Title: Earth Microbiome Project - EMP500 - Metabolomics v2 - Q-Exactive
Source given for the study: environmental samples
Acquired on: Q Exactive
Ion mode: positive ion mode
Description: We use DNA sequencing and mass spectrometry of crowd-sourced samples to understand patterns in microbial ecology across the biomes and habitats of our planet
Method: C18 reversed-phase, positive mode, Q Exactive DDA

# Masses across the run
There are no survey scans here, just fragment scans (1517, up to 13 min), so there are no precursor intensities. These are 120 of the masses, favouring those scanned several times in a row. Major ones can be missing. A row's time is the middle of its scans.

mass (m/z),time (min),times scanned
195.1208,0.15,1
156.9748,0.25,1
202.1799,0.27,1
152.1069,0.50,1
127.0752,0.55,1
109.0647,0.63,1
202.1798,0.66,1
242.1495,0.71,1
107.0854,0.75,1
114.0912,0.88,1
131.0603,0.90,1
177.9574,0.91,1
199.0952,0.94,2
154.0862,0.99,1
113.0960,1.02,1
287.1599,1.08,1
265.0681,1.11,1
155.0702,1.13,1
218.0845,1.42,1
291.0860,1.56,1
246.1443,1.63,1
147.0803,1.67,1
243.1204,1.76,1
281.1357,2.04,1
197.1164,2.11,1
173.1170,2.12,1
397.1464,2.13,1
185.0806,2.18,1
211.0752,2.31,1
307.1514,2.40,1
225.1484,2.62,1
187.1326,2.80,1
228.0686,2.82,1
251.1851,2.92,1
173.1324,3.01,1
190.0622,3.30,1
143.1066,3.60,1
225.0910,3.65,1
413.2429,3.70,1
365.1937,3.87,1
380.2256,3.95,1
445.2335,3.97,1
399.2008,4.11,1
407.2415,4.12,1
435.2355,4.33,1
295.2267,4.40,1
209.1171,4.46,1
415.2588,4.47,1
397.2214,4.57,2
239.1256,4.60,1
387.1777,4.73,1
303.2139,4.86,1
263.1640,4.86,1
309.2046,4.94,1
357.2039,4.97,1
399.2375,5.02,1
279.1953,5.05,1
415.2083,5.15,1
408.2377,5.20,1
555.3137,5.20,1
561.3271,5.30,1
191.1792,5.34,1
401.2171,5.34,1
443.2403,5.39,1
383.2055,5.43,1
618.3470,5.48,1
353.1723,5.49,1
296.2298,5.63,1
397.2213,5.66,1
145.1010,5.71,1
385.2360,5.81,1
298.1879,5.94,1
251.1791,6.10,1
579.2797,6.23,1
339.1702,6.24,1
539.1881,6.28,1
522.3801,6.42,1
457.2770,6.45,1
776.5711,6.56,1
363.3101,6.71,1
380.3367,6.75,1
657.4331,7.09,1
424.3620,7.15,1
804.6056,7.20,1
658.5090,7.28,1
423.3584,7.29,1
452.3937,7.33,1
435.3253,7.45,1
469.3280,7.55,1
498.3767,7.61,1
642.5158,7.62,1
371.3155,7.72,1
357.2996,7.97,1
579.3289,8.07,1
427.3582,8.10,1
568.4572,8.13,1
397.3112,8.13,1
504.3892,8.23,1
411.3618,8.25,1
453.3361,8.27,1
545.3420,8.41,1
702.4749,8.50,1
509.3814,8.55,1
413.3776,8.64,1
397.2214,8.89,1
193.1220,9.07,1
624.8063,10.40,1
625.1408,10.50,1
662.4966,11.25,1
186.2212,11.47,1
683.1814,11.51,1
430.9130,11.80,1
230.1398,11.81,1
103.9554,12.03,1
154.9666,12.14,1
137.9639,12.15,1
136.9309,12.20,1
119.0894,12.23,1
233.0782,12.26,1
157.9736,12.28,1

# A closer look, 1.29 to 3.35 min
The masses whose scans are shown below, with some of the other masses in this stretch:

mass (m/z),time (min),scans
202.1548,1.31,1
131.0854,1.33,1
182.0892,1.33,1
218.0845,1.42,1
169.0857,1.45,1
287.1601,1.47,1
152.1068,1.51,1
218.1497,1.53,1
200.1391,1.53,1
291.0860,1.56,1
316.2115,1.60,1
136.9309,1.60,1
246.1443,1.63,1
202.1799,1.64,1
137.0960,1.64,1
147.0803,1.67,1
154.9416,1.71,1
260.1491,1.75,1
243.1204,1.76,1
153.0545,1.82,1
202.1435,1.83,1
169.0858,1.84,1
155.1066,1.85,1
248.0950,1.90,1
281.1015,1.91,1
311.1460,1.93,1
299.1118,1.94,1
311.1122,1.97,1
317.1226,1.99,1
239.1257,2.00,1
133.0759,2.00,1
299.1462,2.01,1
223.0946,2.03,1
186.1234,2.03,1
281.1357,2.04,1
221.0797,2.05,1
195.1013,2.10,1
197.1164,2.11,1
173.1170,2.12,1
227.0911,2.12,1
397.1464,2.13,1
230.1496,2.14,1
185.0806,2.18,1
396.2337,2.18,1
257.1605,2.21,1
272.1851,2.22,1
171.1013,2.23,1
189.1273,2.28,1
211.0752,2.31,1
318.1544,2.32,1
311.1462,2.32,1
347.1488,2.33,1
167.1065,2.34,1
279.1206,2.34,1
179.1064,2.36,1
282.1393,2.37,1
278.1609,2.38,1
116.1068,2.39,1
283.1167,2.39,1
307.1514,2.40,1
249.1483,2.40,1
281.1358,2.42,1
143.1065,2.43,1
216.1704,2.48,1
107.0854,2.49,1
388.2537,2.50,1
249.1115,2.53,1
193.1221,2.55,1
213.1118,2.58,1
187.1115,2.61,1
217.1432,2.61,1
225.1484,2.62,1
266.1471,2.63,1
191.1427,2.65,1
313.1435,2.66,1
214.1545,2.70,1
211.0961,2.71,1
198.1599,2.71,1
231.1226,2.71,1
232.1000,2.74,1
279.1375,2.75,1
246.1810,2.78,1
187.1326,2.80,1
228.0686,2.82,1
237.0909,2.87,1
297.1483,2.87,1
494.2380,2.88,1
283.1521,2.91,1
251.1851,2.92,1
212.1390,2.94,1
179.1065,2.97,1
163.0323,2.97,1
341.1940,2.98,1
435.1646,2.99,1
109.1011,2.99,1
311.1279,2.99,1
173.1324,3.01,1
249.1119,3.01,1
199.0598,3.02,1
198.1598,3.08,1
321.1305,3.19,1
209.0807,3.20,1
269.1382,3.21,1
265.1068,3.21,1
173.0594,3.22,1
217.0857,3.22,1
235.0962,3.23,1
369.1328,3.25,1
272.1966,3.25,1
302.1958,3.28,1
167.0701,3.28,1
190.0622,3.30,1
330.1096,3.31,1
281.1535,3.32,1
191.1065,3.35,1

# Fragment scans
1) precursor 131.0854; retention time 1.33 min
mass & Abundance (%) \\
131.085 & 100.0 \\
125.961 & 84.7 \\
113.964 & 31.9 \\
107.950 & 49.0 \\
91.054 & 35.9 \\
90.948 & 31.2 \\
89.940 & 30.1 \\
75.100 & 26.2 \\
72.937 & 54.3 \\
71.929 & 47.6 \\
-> Ion formula probably C10H11+. This spectrum alone may not be enough to confirm it. Much of the strong signal is not assigned to this ion.

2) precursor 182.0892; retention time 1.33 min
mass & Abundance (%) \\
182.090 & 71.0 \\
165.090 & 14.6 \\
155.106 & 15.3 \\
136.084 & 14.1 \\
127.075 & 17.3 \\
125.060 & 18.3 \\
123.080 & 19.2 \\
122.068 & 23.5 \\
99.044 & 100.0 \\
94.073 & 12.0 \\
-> Ion formula probably C10H13O3+. What was isolated is the M+1 isotope of that ion. Estimated probability 0.87.

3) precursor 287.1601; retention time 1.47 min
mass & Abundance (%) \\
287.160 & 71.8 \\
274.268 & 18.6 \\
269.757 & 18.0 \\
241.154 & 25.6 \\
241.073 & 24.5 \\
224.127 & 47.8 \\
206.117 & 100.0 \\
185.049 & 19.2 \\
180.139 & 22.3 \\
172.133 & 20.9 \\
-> Ion formula probably C13H23N2O5+. Estimated probability 0.70.
Fragment ions: 172.133: C9H18NO2+; 180.139: C11H18NO+; 206.117: C12H16NO2+; 224.127: C12H18NO3+; 241.154: C12H21N2O3+; 287.160: C13H23N2O5+ (precursor)

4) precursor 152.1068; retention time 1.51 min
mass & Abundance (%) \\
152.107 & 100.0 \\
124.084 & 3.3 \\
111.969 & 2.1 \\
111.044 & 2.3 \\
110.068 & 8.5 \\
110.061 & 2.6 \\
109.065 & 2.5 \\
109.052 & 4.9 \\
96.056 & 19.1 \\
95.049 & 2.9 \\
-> Ion formula probably C9H14NO+.

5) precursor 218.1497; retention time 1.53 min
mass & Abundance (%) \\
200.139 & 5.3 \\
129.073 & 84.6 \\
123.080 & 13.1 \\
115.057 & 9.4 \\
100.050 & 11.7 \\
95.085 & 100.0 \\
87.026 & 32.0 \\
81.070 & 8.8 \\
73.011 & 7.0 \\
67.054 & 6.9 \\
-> Ion formula probably C9H20N3O3+. Estimated probability 0.51.
Fragment ions: 67.054: C5H7+; 81.070: C6H9+; 95.085: C7H11+; 100.050: C3H6N3O+; 123.080: C8H11O+; 200.139: C9H18N3O2+

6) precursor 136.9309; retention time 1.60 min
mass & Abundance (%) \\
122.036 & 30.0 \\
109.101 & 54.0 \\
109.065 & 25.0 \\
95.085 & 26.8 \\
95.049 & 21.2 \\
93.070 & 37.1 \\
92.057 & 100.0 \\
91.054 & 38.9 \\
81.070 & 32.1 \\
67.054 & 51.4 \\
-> No formula scored well. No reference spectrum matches.

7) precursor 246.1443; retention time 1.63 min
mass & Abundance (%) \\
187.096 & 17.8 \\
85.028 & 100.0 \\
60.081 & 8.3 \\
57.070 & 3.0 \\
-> Ion formula probably C10H20N3O4+. Estimated probability 0.52.
Fragment ions: 60.081: C3H10N+; 85.028: C4H5O2+; 187.096: C9H15O4+

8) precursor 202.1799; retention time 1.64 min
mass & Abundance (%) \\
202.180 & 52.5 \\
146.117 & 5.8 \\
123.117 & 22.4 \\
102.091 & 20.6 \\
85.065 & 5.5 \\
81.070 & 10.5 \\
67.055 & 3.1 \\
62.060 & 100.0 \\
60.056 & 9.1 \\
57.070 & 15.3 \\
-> [M+H]+ of C11H23NO2. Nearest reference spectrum 4-Hydroxy-1-(2-hydroxyethyl)-2,2,6,6-tetramethylpiperidine, C1(C)(C)CC(O)CC(C)(C)N1CCO; the fit is partial, so an isomer is as likely.
Fragment ions: 57.070: C4H9+; 62.060: C2H8NO+; 67.055: C5H7+; 81.070: C6H9+; 85.065: C5H9O+; 102.091: C5H12NO+; 123.117: C9H15+; 146.117: C7H16NO2+; 202.180: C11H24NO2+ (precursor)

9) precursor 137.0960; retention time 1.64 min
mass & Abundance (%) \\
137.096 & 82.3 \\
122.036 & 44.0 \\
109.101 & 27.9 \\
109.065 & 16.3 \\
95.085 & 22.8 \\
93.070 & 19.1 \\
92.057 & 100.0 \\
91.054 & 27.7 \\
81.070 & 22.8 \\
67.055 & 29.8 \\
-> The ion is C9H13O+. Estimated probability 1.00.
Fragment ions: 67.055: C5H7+; 81.070: C6H9+; 91.054: C7H7+; 93.070: C7H9+; 95.085: C7H11+; 109.065: C7H9O+; 109.101: C8H13+; 137.096: C9H13O+ (precursor)

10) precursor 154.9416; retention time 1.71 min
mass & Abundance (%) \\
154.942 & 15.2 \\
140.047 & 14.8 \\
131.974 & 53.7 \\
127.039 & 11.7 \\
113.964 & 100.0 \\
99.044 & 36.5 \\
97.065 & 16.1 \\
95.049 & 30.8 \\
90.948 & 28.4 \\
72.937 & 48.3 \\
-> No formula scored well. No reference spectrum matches.

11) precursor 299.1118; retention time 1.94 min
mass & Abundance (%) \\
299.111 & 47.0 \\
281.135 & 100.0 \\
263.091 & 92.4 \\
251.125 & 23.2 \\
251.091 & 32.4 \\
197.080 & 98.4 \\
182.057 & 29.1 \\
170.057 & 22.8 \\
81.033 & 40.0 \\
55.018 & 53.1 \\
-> Ion formula probably C14H19O7+. A better scan would help confirm this. Estimated probability 0.84.
Fragment ions: 55.018: C3H3O+; 81.033: C5H5O+; 170.057: C8H10O4+•; 182.057: C9H10O4+•; 197.080: C10H13O4+; 251.091: C13H15O5+; 263.091: C14H15O5+; 299.111: C14H19O7+ (precursor)

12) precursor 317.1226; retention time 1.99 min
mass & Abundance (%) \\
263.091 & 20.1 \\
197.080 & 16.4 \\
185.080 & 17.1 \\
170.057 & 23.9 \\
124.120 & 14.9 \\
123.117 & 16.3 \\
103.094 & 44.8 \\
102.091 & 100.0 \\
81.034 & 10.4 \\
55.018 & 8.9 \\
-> Likely formula C14H20O8 ([M+H]+, ion C14H21O8+).

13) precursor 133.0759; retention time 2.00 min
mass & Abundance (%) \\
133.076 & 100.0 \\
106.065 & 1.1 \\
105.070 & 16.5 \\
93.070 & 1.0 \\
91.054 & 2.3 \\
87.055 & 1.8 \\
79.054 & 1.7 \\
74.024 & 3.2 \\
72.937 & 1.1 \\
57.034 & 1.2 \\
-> The ion is C8H9N2+.

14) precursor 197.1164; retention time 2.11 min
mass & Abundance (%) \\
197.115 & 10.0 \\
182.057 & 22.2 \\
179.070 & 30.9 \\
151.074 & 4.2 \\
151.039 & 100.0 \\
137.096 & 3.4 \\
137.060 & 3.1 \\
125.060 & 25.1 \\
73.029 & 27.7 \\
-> Ion formula probably C11H17O3+. A better scan would help confirm this. Much of the strong signal is not assigned to this ion.

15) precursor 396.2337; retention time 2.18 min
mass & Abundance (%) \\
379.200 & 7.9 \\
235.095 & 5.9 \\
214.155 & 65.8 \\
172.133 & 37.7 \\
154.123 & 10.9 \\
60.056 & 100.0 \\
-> Small ions: 172.133 C9H18NO2+, 154.123 C9H16NO+. Ranked ion formulas (unconfirmed): C16H34N3O8+ 0.10. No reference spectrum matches.

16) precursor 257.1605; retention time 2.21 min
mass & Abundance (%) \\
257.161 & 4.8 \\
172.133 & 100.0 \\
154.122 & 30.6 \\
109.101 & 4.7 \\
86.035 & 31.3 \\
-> Ranked ion formulas (unconfirmed): C11H21N4O3+ 0.81. Top candidate: [M+H]+ of C11H20N4O3. Assuming C11H21N4O3+: fragments: 172.133 C9H18NO2+, 154.122 C9H16NO+, 109.101 C8H13+. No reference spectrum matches.

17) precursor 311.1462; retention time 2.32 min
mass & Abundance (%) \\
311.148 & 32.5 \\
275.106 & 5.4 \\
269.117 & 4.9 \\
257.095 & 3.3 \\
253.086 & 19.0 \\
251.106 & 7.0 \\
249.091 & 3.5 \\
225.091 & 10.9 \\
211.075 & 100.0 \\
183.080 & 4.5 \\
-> Ion formula probably C14H24NaO6+. A better scan would help confirm this.

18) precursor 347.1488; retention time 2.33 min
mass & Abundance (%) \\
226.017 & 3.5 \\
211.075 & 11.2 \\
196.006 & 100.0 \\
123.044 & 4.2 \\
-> Ion formula probably C19H23O6+. A better scan would help confirm this. Much of the strong signal is not assigned to this ion.

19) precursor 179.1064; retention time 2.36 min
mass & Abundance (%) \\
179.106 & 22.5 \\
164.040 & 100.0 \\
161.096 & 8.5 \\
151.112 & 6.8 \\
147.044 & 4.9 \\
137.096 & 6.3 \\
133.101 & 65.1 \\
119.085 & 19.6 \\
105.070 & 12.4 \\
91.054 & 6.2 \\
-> The ion is C11H15O2+.

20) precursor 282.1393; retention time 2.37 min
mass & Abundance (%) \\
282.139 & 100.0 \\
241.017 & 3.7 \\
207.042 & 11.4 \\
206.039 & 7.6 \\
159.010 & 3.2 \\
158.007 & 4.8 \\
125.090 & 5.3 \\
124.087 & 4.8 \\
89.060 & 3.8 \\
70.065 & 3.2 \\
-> Small ions: 124.087 C6H10N3+, 70.065 C4H8N+. Possible markers: 70.065 (proline immonium). No formula scored well. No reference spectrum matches.

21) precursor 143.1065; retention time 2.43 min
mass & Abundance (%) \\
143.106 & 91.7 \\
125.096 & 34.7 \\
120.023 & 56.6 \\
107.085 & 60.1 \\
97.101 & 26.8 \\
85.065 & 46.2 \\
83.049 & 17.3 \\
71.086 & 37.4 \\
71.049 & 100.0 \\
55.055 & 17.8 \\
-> Likely formula C8H14O2 ([M+H]+, ion C8H15O2+). Estimated probability 0.85.
Fragment ions: 55.055: C4H7+; 71.049: C4H7O+; 71.086: C5H11+; 83.049: C5H7O+; 85.065: C5H9O+; 97.101: C7H13+; 107.085: C8H11+; 125.096: C8H13O+; 143.106: C8H15O2+ (precursor)

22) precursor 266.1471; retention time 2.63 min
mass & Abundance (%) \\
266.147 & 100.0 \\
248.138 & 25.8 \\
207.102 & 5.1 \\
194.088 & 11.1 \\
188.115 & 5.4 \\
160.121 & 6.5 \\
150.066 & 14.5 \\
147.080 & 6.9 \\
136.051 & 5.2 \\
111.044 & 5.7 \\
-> Small ions: 111.044 C6H7O2+. No formula scored well. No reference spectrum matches.

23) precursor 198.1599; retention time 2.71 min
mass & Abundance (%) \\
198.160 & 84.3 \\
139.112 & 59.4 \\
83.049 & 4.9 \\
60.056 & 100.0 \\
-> Likely formula C10H19N3O ([M+H]+, ion C10H20N3O+). Estimated probability 0.75.
Fragment ions: 83.049: C5H7O+; 139.112: C9H15O+; 198.160: C10H20N3O+ (precursor)

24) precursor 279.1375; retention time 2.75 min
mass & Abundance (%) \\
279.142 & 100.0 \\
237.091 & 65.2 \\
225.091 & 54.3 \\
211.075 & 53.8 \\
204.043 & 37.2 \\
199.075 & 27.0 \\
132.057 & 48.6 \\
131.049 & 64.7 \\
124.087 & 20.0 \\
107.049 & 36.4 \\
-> Mass differences fit C3H6 to 237.091, C5H8 to 211.075. Small ions: 124.087 C6H10N3+, 107.049 C7H7O+. No formula scored well. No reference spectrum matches.

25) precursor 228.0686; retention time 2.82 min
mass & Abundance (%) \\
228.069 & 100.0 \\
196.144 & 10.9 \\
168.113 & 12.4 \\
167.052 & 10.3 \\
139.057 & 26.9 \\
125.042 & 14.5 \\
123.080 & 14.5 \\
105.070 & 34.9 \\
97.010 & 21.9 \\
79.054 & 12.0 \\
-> Ion formula probably C10H14NO3S+. Estimated probability 0.76.
Fragment ions: 79.054: C6H7+; 97.010: C5H5S+; 105.070: C8H9+; 123.080: C8H11O+; 125.042: C7H9S+; 139.057: C8H11S+; 167.052: C9H11OS+; 228.069: C10H14NO3S+ (precursor)

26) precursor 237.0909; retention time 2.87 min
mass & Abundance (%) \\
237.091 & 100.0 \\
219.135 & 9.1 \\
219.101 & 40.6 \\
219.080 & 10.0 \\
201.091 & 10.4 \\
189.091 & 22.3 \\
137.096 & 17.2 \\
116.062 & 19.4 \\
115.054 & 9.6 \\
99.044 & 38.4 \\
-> Ion formula probably C16H13O2+.

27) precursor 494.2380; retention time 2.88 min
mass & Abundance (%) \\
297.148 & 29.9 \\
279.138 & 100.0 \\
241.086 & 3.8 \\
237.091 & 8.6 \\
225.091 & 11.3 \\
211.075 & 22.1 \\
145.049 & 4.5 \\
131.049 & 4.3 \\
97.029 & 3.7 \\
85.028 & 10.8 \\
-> Likely formula C25H32O9 ([M+NH4]+, ion C25H36NO9+). Much of the strong signal is not assigned to this ion.

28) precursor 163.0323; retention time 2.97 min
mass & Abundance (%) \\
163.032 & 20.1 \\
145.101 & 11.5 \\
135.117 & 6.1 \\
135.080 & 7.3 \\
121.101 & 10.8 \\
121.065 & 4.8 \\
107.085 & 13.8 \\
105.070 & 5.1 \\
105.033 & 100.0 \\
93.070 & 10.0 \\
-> Ion formula probably C8H7N2S+. Another ion of the same compound would help confirm this. Much of the strong signal is not assigned to this ion.

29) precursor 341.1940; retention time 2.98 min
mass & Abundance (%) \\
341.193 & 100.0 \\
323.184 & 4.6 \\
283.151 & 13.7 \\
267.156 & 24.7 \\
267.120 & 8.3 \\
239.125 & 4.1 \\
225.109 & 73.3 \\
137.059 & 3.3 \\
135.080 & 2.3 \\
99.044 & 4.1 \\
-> Likely formula C16H30O6 ([M+Na]+, ion C16H30NaO6+). Estimated probability 0.79.
Fragment ions: 99.044: C5H7O2+; 137.059: C8H9O2+; 225.109: C10H18NaO4+; 239.125: C11H20NaO4+; 267.120: C12H20NaO5+; 267.156: C13H24NaO4+; 283.151: C13H24NaO5+; 341.193: C16H30NaO6+ (precursor)

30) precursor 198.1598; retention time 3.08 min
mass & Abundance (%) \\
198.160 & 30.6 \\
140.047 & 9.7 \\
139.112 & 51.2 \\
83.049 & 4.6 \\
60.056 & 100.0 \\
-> Likely formula C10H19N3O ([M+H]+, ion C10H20N3O+). Estimated probability 0.75.
Fragment ions: 83.049: C5H7O+; 139.112: C9H15O+; 198.160: C10H20N3O+ (precursor)

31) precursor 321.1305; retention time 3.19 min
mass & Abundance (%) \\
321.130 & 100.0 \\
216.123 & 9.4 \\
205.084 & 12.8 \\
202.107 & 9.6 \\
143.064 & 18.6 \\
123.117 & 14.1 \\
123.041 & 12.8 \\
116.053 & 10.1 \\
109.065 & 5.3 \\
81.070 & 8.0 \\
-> Small ions: 123.117 C9H15+, 109.065 C7H9O+, 81.070 C6H9+. No formula scored well. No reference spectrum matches.

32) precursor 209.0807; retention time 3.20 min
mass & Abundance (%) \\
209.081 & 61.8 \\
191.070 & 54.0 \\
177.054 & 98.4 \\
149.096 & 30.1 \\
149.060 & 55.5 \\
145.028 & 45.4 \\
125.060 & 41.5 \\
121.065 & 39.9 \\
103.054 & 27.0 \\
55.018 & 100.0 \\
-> The ion is C11H13O4+. Estimated probability 1.00.
Fragment ions: 55.018: C3H3O+; 103.054: C8H7+; 121.065: C8H9O+; 125.060: C7H9O2+; 145.028: C9H5O2+; 149.060: C9H9O2+; 177.054: C10H9O3+; 191.070: C11H11O3+; 209.081: C11H13O4+ (precursor)

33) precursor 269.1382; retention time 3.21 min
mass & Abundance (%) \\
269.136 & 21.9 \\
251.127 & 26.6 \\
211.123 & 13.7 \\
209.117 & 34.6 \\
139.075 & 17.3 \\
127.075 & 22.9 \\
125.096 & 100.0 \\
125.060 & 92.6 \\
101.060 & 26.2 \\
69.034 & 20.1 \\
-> The ion is C14H21O5+. Estimated probability 0.93.
Fragment ions: 69.034: C4H5O+; 101.060: C5H9O2+; 125.060: C7H9O2+; 125.096: C8H13O+; 127.075: C7H11O2+; 139.075: C8H11O2+; 209.117: C12H17O3+; 251.127: C14H19O4+; 269.136: C14H21O5+ (precursor)

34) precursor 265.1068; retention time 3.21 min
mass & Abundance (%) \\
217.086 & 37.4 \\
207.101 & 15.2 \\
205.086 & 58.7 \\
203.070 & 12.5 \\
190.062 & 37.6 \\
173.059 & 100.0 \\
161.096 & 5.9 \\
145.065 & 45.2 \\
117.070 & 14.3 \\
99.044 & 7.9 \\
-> The ion is C14H17O5+. Estimated probability 1.00.
Fragment ions: 99.044: C5H7O2+; 117.070: C9H9+; 145.065: C10H9O+; 161.096: C11H13O+; 173.059: C11H9O2+; 190.062: C11H10O3+•; 203.070: C12H11O3+; 205.086: C12H13O3+; 207.101: C12H15O3+; 217.086: C13H13O3+

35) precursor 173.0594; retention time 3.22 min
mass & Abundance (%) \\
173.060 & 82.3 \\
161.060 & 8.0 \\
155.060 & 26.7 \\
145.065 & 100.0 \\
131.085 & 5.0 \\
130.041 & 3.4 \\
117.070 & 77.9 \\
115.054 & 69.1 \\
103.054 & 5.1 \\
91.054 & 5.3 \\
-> The ion is C11H9O2+. Estimated probability 1.00.
Fragment ions: 91.054: C7H7+; 103.054: C8H7+; 115.054: C9H7+; 117.070: C9H9+; 145.065: C10H9O+; 173.060: C11H9O2+ (precursor)

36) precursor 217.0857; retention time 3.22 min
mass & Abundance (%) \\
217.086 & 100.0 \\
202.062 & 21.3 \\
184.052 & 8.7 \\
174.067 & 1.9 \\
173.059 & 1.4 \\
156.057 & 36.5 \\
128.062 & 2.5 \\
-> The ion is C13H13O3+. Estimated probability 1.00.
Fragment ions: 156.057: C11H8O+•; 184.052: C12H8O2+•; 202.062: C12H10O3+•; 217.086: C13H13O3+ (precursor)

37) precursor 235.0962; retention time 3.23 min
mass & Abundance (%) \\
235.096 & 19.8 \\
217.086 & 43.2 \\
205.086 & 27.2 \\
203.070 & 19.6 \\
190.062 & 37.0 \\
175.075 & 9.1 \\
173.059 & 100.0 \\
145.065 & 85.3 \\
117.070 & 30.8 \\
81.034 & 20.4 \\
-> The ion is C13H15O4+. Estimated probability 1.00.
Fragment ions: 81.034: C5H5O+; 117.070: C9H9+; 145.065: C10H9O+; 173.059: C11H9O2+; 175.075: C11H11O2+; 190.062: C11H10O3+•; 203.070: C12H11O3+; 205.086: C12H13O3+; 217.086: C13H13O3+; 235.096: C13H15O4+ (precursor)

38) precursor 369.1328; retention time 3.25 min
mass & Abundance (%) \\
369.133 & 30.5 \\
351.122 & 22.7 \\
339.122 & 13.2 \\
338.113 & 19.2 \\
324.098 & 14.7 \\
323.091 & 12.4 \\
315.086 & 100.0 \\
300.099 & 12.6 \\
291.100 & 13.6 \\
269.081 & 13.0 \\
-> The ion is C21H21O6+. Estimated probability 0.99.
Fragment ions: 269.081: C16H13O4+; 291.100: C19H15O3+; 300.099: C17H16O5+•; 315.086: C17H15O6+; 323.091: C19H15O5+; 324.098: C19H16O5+•; 339.122: C20H19O5+; 351.122: C21H19O5+; 369.133: C21H21O6+ (precursor)

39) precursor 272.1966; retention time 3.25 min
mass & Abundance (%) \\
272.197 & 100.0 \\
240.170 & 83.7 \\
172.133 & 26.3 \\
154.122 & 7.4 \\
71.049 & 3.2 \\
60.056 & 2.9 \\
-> Likely formula C13H25N3O3 ([M+H]+, ion C13H26N3O3+). Estimated probability 0.76.
Fragment ions: 154.122: C9H16NO+; 172.133: C9H18NO2+; 240.170: C12H22N3O2+; 272.197: C13H26N3O3+ (precursor)

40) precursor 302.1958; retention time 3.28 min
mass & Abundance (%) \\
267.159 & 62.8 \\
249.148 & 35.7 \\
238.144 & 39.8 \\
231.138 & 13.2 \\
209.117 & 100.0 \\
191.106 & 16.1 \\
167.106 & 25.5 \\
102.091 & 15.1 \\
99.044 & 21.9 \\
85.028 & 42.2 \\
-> The ion is C15H28NO5+. Estimated probability 1.00.
Fragment ions: 85.028: C4H5O2+; 99.044: C5H7O2+; 167.106: C10H15O2+; 191.106: C12H15O2+; 209.117: C12H17O3+; 231.138: C15H19O2+; 238.144: C13H20NO3+; 249.148: C15H21O3+; 267.159: C15H23O4+

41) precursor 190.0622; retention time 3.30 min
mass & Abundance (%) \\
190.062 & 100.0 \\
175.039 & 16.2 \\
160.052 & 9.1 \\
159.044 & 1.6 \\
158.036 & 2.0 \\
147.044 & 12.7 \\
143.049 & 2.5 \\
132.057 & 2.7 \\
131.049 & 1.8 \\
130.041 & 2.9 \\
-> Reads as calcium adduct ion (CaC5H14N2O3+). Estimated probability 0.70.

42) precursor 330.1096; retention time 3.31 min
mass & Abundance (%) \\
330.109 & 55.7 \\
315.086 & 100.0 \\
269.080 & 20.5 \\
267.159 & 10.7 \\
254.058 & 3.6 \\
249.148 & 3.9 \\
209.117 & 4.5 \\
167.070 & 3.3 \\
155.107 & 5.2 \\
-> Likely metal adduct ion. Estimated probability 0.59.

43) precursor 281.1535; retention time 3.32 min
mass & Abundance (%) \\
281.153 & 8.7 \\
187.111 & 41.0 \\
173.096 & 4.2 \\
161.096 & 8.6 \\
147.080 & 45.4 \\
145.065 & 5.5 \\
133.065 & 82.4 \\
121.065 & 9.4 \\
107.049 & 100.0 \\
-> The ion is C19H21O2+. Estimated probability 0.98.
Fragment ions: 107.049: C7H7O+; 121.065: C8H9O+; 133.065: C9H9O+; 145.065: C10H9O+; 147.080: C10H11O+; 161.096: C11H13O+; 173.096: C12H13O+; 187.111: C13H15O+; 281.153: C19H21O2+ (precursor)

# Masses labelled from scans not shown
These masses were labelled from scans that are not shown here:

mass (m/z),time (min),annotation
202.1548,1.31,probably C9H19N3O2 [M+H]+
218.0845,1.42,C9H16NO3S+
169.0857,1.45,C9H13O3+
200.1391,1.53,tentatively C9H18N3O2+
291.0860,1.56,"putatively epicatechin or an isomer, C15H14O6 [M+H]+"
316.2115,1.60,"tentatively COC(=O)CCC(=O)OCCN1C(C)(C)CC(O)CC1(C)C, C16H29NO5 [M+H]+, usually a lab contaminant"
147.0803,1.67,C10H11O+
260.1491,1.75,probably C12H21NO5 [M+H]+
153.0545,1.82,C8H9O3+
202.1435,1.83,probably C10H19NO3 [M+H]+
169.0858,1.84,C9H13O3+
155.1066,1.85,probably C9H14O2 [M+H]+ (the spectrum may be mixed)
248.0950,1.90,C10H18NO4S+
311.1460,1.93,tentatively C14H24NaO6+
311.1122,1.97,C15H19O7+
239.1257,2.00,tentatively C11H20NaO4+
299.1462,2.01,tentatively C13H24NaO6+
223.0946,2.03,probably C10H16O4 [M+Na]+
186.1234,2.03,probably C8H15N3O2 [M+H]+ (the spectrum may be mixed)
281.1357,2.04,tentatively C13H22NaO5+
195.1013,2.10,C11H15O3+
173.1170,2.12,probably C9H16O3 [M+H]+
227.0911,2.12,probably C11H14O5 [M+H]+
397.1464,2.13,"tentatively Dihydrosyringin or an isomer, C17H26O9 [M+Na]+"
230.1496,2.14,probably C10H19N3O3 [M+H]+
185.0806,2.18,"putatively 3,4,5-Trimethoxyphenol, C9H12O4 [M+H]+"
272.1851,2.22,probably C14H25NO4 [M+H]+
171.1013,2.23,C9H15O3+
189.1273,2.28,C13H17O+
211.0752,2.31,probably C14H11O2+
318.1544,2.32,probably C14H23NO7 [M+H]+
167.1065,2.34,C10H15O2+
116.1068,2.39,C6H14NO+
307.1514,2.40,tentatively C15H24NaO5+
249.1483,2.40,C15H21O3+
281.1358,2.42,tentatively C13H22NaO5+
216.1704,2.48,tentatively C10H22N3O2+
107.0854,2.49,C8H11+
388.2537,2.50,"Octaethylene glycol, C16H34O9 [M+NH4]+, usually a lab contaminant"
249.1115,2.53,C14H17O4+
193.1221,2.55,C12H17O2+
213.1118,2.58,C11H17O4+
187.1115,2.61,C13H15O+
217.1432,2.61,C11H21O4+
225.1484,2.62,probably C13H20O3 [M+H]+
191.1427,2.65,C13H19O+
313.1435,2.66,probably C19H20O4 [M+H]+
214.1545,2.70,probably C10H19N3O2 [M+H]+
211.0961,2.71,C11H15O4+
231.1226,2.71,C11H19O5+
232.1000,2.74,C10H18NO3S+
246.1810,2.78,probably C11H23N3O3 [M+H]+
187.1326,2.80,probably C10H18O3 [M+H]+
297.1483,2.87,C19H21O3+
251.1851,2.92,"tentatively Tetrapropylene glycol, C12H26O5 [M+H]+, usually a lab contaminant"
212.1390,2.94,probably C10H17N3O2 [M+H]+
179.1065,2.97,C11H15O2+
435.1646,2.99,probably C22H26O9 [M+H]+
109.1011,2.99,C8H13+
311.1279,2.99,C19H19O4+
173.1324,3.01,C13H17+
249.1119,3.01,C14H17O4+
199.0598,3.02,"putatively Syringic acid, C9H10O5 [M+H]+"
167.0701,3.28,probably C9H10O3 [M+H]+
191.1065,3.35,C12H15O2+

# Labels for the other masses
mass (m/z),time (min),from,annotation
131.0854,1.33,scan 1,tentatively C10H11+ (the spectrum may be mixed)
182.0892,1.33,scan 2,perhaps an isotope peak of C10H13O3+
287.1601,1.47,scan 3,tentatively C13H23N2O5+
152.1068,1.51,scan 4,tentatively C9H14NO+
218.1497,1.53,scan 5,tentatively C9H20N3O3+
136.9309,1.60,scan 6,unlabelled
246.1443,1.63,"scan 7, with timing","tentatively C10H20N3O4+, though it may just be [M+2Na-H]+ of the molecule that gives 202.1799 (C11H23NO2), usually a lab contaminant"
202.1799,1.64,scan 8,"tentatively 4-Hydroxy-1-(2-hydroxyethyl)-2,2,6,6-tetramethylpiperidine or an isomer, C11H23NO2 [M+H]+, usually a lab contaminant"
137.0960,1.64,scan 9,C9H13O+
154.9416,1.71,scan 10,unlabelled
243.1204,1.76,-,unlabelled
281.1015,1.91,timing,probably [M+H-2H2O]+ of the molecule that gives 317.1226 (C14H20O8)
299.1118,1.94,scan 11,tentatively C14H19O7+
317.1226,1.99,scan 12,probably C14H20O8 [M+H]+
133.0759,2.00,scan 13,probably C8H9N2+
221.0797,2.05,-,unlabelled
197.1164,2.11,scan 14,tentatively C11H17O3+ (the spectrum may be mixed)
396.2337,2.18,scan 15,unlabelled
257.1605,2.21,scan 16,unlabelled
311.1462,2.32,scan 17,tentatively C14H24NaO6+
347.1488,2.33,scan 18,tentatively C19H23O6+ (the spectrum may be mixed)
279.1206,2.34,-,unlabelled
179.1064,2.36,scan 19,probably C11H15O2+
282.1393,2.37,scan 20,unlabelled
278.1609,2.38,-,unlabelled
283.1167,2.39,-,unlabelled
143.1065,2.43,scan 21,probably C8H14O2 [M+H]+
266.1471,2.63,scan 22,unlabelled
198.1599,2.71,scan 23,probably C10H19N3O [M+H]+
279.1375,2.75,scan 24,unlabelled
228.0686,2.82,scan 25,tentatively C10H14NO3S+
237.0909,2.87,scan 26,tentatively C16H13O2+
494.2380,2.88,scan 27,probably C25H32O9 [M+NH4]+ (the spectrum may be mixed)
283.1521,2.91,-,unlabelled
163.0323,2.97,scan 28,tentatively C8H7N2S+ (the spectrum may be mixed)
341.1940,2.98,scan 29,probably C16H30O6 [M+Na]+
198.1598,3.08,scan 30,probably C10H19N3O [M+H]+
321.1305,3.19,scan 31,unlabelled
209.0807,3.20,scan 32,C11H13O4+
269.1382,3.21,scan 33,C14H21O5+
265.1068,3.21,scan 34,C14H17O5+
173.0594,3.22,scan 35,C11H9O2+
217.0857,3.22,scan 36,C13H13O3+
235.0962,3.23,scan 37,C13H15O4+
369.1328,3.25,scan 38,C21H21O6+
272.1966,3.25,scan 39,probably C13H25N3O3 [M+H]+
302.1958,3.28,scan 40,C15H28NO5+
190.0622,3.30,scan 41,probably a calcium adduct ion
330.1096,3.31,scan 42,probably a metal adduct ion
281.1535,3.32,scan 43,C19H21O2+

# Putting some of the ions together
- At 1.99 min, 2 masses probably come from one molecule, C14H20O8: 317.1226 [M+H]+ and 281.1015 [M+H-2H2O]+.